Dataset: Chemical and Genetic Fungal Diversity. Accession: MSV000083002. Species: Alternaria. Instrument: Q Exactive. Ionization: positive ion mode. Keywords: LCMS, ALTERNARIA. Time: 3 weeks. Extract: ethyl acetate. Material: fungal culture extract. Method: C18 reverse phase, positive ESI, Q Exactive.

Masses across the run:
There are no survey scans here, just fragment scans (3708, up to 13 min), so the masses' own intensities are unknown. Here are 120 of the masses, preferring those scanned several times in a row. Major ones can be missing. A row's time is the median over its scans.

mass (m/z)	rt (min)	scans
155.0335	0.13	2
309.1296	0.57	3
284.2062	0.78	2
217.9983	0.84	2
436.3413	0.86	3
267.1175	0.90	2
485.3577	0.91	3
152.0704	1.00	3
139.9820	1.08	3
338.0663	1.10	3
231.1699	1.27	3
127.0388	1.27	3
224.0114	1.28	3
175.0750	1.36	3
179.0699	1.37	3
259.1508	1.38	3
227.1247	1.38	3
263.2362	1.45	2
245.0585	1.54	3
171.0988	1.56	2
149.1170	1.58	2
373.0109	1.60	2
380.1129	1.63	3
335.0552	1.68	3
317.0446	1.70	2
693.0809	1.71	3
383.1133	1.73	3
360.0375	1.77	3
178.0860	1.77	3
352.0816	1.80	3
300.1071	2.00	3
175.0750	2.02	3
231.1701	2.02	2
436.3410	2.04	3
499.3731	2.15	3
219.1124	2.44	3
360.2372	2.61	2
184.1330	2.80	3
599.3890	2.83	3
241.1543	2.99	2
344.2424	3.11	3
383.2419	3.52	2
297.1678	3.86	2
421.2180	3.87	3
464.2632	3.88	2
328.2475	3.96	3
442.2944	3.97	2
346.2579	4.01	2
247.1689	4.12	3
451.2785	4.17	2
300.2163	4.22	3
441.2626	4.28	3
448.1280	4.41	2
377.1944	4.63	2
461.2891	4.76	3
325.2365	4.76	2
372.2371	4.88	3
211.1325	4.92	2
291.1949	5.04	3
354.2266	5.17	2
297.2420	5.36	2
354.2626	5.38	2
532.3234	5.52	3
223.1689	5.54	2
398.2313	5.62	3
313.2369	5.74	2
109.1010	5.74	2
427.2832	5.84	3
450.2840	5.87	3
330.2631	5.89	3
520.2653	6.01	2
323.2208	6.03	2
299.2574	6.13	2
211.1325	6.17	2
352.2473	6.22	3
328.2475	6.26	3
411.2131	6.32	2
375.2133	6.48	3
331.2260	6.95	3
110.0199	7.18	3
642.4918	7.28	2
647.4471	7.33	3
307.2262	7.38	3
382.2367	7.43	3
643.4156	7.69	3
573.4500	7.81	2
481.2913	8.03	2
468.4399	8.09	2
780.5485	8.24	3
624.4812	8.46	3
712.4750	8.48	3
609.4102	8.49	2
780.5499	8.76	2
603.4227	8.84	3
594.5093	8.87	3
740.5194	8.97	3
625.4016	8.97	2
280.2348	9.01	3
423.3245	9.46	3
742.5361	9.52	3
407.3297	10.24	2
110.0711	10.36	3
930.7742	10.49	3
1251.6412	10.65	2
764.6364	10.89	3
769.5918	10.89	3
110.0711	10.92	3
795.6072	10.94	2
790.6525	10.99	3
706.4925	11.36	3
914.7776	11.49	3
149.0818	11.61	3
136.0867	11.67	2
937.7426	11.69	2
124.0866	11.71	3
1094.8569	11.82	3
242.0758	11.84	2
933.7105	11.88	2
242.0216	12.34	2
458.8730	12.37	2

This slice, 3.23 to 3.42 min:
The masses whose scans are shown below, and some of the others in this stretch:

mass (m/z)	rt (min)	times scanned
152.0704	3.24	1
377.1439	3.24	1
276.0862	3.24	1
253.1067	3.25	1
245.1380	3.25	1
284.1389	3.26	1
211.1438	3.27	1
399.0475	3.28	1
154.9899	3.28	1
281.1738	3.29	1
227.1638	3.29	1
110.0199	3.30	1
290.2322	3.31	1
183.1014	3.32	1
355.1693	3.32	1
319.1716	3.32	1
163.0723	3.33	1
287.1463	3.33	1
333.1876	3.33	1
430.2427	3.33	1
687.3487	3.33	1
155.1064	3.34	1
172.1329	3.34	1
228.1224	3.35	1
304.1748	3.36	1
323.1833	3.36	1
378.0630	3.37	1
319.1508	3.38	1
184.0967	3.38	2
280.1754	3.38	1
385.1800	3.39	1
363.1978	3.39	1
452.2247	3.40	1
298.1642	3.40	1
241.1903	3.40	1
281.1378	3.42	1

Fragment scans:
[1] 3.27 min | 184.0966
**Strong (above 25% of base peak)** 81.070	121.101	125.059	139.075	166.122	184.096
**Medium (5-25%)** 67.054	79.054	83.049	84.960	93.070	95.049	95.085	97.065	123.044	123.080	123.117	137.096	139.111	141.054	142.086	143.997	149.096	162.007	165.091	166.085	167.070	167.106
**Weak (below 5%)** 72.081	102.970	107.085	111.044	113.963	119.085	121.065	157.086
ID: Ion C9H14NO3+, likely [M+H]+ of C9H13NO3; structure open.
Possible structures for C9H13NO3 [M+H]+ (probability): 3-Aipta, CC(=O)C1=C(O)C(C(C)C)NC1=O, p=19%; other, p=81%
Annotated peaks: m/z 67.054 C5H7+; m/z 72.081 C4H10N+; m/z 79.054 C6H7+; m/z 81.070 C6H9+; m/z 83.049 C5H7O+; m/z 93.070 C7H9+; m/z 95.049 C6H7O+; m/z 95.085 C7H11+; m/z 97.065 C6H9O+; m/z 107.085 C8H11+; m/z 111.044 C6H7O2+; m/z 121.065 C8H9O+; m/z 123.044 C7H7O2+; m/z 123.080 C8H11O+; m/z 125.059 C7H9O2+; m/z 139.075 C8H11O2+; m/z 141.054 C7H9O3+; m/z 142.086 C7H12NO2+; m/z 157.086 C8H13O3+; m/z 167.070 C9H11O3+; m/z 184.096 C9H14NO3+ precursor

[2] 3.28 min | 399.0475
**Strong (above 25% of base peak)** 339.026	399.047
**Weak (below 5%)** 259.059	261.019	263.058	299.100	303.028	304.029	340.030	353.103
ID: Ion C15H18Cl2N2NaO5+, likely [M+Na]+ of C15H18Cl2N2O5; structure open. This ion alone may not settle the call.
Annotated peaks: m/z 303.028 C12H13Cl2N2O3+; m/z 339.026 C13H14Cl2N2NaO3+; m/z 399.047 C15H18Cl2N2NaO5+ precursor

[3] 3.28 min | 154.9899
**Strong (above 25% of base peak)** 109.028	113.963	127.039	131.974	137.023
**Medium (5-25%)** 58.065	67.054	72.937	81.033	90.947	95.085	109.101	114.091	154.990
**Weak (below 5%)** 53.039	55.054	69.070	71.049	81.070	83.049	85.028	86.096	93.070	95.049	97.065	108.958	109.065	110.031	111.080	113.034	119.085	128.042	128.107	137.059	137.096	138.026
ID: Likely iron adduct ion: FeC4H7N2O+. This scan alone may not settle the call.

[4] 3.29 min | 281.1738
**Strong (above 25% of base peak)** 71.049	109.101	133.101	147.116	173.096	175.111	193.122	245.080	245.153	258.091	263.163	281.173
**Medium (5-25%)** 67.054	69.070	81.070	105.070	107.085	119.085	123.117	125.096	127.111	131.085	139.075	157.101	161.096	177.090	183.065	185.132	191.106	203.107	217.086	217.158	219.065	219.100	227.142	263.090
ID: Ion C16H25O4+, likely [M+H]+ of C16H24O4; structure open.
Possible structures for C16H24O4 [M+H]+ (probability): CC1CCCC=CC2CC(O)CC2C(O)C=CC(=O)O1, p=12%; other, p=88%
Annotated peaks: m/z 67.054 C5H7+; m/z 69.070 C5H9+; m/z 71.049 C4H7O+; m/z 81.070 C6H9+; m/z 105.070 C8H9+; m/z 107.085 C8H11+; m/z 109.101 C8H13+; m/z 119.085 C9H11+; m/z 123.117 C9H15+; m/z 125.096 C8H13O+; m/z 127.111 C8H15O+; m/z 131.085 C10H11+; m/z 139.075 C8H11O2+; m/z 147.116 C11H15+; m/z 161.096 C11H13O+; m/z 175.111 C12H15O+; m/z 177.090 C11H13O2+; m/z 183.065 C9H11O4+; m/z 185.132 C14H17+; m/z 191.106 C12H15O2+; m/z 193.122 C12H17O2+; m/z 203.107 C13H15O2+; m/z 217.158 C15H21O+; m/z 227.142 C16H19O+; m/z 245.153 C16H21O2+; m/z 263.163 C16H23O3+; m/z 281.173 C16H25O4+ precursor

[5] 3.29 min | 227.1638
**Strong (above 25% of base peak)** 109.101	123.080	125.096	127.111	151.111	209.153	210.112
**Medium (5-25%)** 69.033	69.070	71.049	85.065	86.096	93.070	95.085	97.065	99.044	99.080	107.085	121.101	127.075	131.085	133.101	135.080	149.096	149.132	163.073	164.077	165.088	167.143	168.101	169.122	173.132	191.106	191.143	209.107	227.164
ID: Composition C13H23O3+; not identified further.
Annotated peaks: m/z 69.033 C4H5O+; m/z 69.070 C5H9+; m/z 71.049 C4H7O+; m/z 85.065 C5H9O+; m/z 93.070 C7H9+; m/z 95.085 C7H11+; m/z 97.065 C6H9O+; m/z 99.044 C5H7O2+; m/z 99.080 C6H11O+; m/z 107.085 C8H11+; m/z 109.101 C8H13+; m/z 123.080 C8H11O+; m/z 125.096 C8H13O+; m/z 127.075 C7H11O2+; m/z 127.111 C8H15O+; m/z 131.085 C10H11+; m/z 149.096 C10H13O+; m/z 149.132 C11H17+; m/z 151.111 C10H15O+; m/z 167.143 C11H19O+; m/z 169.122 C10H17O2+; m/z 173.132 C13H17+; m/z 191.143 C13H19O+; m/z 209.153 C13H21O2+; m/z 227.164 C13H23O3+ precursor

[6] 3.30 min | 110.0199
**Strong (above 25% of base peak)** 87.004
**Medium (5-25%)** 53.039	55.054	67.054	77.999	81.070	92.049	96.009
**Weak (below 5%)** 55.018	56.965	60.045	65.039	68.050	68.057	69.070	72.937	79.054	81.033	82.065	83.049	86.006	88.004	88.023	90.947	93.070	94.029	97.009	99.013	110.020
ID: Unassigned.

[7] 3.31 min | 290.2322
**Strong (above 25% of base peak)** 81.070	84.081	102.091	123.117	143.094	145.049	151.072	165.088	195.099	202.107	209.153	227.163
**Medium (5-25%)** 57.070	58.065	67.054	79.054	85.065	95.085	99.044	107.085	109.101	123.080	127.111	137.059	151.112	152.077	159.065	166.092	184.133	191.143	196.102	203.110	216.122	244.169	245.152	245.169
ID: Ion formula probably C15H32NO4+. This scan alone may not settle the call.
Annotated peaks: m/z 57.070 C4H9+; m/z 58.065 C3H8N+; m/z 67.054 C5H7+; m/z 79.054 C6H7+; m/z 81.070 C6H9+; m/z 84.081 C5H10N+; m/z 85.065 C5H9O+; m/z 95.085 C7H11+; m/z 99.044 C5H7O2+; m/z 102.091 C5H12NO+; m/z 107.085 C8H11+; m/z 109.101 C8H13+; m/z 123.080 C8H11O+; m/z 123.117 C9H15+; m/z 127.111 C8H15O+; m/z 137.059 C8H9O2+; m/z 145.049 C6H9O4+; m/z 151.112 C10H15O+; m/z 159.065 C7H11O4+; m/z 191.143 C13H19O+; m/z 209.153 C13H21O2+; m/z 227.163 C13H23O3+

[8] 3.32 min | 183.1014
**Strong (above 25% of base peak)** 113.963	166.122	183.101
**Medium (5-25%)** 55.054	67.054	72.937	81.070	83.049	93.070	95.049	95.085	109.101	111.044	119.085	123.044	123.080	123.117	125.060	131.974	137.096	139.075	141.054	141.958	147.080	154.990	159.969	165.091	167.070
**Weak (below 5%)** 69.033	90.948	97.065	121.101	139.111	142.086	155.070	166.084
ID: Ion C10H15O3+, likely [M+H]+ of C10H14O3; structure open.
Annotated peaks: m/z 55.054 C4H7+; m/z 67.054 C5H7+; m/z 69.033 C4H5O+; m/z 81.070 C6H9+; m/z 83.049 C5H7O+; m/z 93.070 C7H9+; m/z 95.049 C6H7O+; m/z 95.085 C7H11+; m/z 97.065 C6H9O+; m/z 109.101 C8H13+; m/z 111.044 C6H7O2+; m/z 119.085 C9H11+; m/z 123.044 C7H7O2+; m/z 123.080 C8H11O+; m/z 125.060 C7H9O2+; m/z 137.096 C9H13O+; m/z 139.075 C8H11O2+; m/z 139.111 C9H15O+; m/z 141.054 C7H9O3+; m/z 147.080 C10H11O+; m/z 155.070 C8H11O3+; m/z 165.091 C10H13O2+; m/z 167.070 C9H11O3+; m/z 183.101 C10H15O3+ precursor

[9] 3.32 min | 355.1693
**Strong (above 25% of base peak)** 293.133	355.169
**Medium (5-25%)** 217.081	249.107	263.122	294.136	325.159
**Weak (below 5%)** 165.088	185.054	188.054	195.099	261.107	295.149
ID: Ion formula probably C12H24N6NaO5+.
Possible structures for C12H24N6O5 [M+Na]+ (probability): COCN(COC)c1nc(NCO)nc(N(COC)COC)n1, p=20%; COCNc1nc(N(CO)COC)nc(N(COC)COC)n1, p=15%; other, p=65%
Annotated peaks: m/z 249.107 C8H14N6NaO2+; m/z 263.122 C9H16N6NaO2+; m/z 293.133 C10H18N6NaO3+; m/z 325.159 C11H22N6NaO4+; m/z 355.169 C12H24N6NaO5+ precursor

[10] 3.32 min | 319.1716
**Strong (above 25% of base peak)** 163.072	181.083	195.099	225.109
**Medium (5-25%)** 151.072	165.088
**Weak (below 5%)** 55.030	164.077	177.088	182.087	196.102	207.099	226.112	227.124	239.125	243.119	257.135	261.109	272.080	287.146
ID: [M+H]+ of C11H22N6O5; a weak lead is COCN(CO)c1nc(NCO)nc(N(COC)COC)n1 or something close to it.
Possible structures for C11H22N6O5 [M+H]+ (probability): COCN(CO)c1nc(NCO)nc(N(COC)COC)n1, p=30%; COCNc1nc(N(CO)COC)nc(N(CO)COC)n1, p=24%; other, p=46%
Annotated peaks: m/z 163.072 C6H7N6+; m/z 165.088 C6H9N6+; m/z 225.109 C8H13N6O2+; m/z 257.135 C9H17N6O3+

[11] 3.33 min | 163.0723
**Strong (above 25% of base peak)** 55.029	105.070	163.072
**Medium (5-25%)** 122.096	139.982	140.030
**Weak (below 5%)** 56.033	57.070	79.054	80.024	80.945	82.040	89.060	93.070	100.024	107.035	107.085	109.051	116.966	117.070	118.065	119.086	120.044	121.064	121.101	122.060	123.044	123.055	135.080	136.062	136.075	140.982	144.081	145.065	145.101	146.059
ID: Fragments with one fitting formula: 109.051 C4H5N4+, 82.040 C3H4N3+, 55.029 C2H3N2+.

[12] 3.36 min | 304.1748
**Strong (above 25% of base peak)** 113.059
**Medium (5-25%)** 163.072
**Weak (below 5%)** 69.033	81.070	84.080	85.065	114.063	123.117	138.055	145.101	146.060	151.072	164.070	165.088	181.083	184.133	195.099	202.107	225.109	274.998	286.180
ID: Tentatively C=C(C)C(=O)OCCOCCOCCOC(=O)C(=C)C (C14H22O6, [M+NH4]+).
Possible structures for C14H22O6 [M+NH4]+ (probability): C=C(C)C(=O)OCCOCCOCCOC(=O)C(=C)C, p=59%; C=C(C)C(=O)OCCOC(C)OCCOC(=O)C(=C)C, p=3%; other, p=38%
Annotated peaks: m/z 113.059 C6H9O2+

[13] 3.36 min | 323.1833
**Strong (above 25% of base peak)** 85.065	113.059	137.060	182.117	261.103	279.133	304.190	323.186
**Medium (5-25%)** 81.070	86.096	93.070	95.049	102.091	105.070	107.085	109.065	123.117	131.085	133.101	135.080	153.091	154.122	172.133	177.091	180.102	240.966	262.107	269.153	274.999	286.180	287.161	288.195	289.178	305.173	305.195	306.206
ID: Mass differences fit H2O to 305.173. Fragments with one fitting formula: 172.133 C9H18NO2+, 154.122 C9H16NO+, 137.060 C8H9O2+, 135.080 C9H11O+, 131.085 C10H11+, 123.117 C9H15+, 113.059 C6H9O2+, 109.065 C7H9O+, 107.085 C8H11+, 105.070 C8H9+, 102.091 C5H12NO+, 95.049 C6H7O+, 93.070 C7H9+, 86.096 C5H12N+, 85.065 C5H9O+, 81.070 C6H9+.

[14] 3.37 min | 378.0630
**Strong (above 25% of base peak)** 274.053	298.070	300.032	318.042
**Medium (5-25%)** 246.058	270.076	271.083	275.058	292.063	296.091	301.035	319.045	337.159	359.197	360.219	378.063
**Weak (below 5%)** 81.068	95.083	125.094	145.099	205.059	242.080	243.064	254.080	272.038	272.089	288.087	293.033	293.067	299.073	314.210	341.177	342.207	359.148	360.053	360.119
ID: Ion formula probably C17H16NO7S+.
Annotated peaks: m/z 246.058 C13H12NO2S+; m/z 270.076 C15H12NO4+; m/z 271.083 C15H13NO4+•; m/z 274.053 C14H12NO3S+; m/z 292.063 C14H14NO4S+; m/z 296.091 C17H14NO4+; m/z 298.070 C16H12NO5+; m/z 300.032 C15H10NO4S+; m/z 318.042 C15H12NO5S+; m/z 360.053 C17H14NO6S+; m/z 378.063 C17H16NO7S+ precursor

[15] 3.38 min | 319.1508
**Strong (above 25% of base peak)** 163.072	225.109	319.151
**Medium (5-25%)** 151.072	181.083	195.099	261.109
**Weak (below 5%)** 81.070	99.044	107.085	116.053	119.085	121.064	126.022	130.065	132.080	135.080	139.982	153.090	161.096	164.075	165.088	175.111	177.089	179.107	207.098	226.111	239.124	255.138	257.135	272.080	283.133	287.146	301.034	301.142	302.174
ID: Ion formula probably C16H24NaO5+. This ion alone may not settle the call.
Annotated peaks: m/z 151.072 C7H12NaO2+; m/z 161.096 C11H13O+; m/z 163.072 C8H12NaO2+; m/z 165.088 C8H14NaO2+; m/z 181.083 C8H14NaO3+; m/z 195.099 C9H16NaO3+; m/z 225.109 C10H18NaO4+; m/z 261.109 C13H18NaO4+; m/z 319.151 C16H24NaO5+ precursor

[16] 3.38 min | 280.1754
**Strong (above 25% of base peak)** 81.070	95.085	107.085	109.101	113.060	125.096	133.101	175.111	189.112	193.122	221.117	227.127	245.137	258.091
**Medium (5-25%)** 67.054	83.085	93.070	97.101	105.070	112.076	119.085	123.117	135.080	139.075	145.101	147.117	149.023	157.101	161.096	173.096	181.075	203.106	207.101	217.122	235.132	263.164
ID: Mass differences fit C3H9NO2 to 189.112. Fragments with one fitting formula: 97.101 C7H13+, 83.085 C6H11+, 67.054 C5H7+.

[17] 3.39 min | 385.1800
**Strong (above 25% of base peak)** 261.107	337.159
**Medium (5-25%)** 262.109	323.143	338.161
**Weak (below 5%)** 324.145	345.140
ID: Ion formula probably C13H26N6NaO6+.
Possible structures for C13H26N6O6 [M+Na]+ (probability): COCN(COC)c1nc(N(CO)CO)nc(N(COC)COC)n1, p=32%; COCN(CO)c1nc(N(CO)COC)nc(N(COC)COC)n1, p=12%; other, p=56%
Annotated peaks: m/z 261.107 C8H15N5O5+•; m/z 323.143 C11H20N6NaO4+; m/z 337.159 C12H22N6NaO4+

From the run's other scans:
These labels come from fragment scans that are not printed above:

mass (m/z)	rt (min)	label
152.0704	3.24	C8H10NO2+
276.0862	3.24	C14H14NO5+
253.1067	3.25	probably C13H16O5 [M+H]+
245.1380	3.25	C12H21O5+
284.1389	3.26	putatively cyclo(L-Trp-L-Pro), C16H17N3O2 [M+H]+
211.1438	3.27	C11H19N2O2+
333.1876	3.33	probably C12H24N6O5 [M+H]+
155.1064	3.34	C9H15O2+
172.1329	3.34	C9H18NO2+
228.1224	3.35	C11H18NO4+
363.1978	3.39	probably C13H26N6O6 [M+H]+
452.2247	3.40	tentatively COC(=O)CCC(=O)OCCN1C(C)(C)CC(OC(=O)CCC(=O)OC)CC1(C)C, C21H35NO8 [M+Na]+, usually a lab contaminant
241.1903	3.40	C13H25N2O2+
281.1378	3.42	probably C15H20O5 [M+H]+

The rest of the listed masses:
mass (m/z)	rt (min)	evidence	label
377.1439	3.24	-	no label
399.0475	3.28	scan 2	probably C15H18Cl2N2O5 [M+Na]+
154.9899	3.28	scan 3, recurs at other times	probably an iron adduct ion (perhaps background, or a peak's tail)
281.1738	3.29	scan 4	probably C16H24O4 [M+H]+
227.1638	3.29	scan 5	C13H23O3+
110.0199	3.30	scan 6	no label
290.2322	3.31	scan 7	tentatively C15H32NO4+
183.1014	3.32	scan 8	probably C10H14O3 [M+H]+
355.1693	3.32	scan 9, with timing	probably [M+Na]+ of the molecule that gives 333.1876 (C12H24N6O5)
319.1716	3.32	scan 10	tentatively COCN(CO)c1nc(NCO)nc(N(COC)COC)n1 or an isomer, C11H22N6O5 [M+H]+, usually a lab contaminant
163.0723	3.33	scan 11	no label
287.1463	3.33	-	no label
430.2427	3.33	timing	probably [M+H]+ of the molecule that gives 452.2247 (C21H35NO8), usually a lab contaminant
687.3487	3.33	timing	probably [2M+Na]+ of the molecule that gives 333.1876 (C12H24N6O5)
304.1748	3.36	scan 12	tentatively C=C(C)C(=O)OCCOCCOCCOC(=O)C(=C)C, C14H22O6 [M+NH4]+, usually a lab contaminant
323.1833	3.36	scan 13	no label
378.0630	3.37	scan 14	tentatively C17H16NO7S+
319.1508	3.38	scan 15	tentatively C16H24NaO5+
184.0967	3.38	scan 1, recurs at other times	probably C9H13NO3 [M+H]+ (perhaps background, or a peak's tail)
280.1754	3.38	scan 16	no label
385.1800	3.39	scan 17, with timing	probably [M+Na]+ of the molecule that gives 363.1978 (C13H26N6O6)
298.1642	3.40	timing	probably [M+NH4]+ of the molecule that gives 281.1378 (C15H20O5)

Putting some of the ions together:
- At 3.33 min, 3 masses probably come from one molecule, C12H24N6O5: 333.1876 [M+H]+, 355.1693 [M+Na]+ and 687.3487 [2M+Na]+.
- At 3.39 min, 2 masses probably come from one molecule, C13H26N6O6: 363.1978 [M+H]+ and 385.1800 [M+Na]+.
- At 3.40 min, 2 masses probably come from one molecule, tentatively COC(=O)CCC(=O)OCCN1C(C)(C)CC(OC(=O)CCC(=O)OC)CC1(C)C (C21H35NO8), usually a lab contaminant: 452.2247 [M+Na]+ and 430.2427 [M+H]+.
- At 3.42 min, 2 masses probably come from one molecule, C15H20O5: 281.1378 [M+H]+ and 298.1642 [M+NH4]+.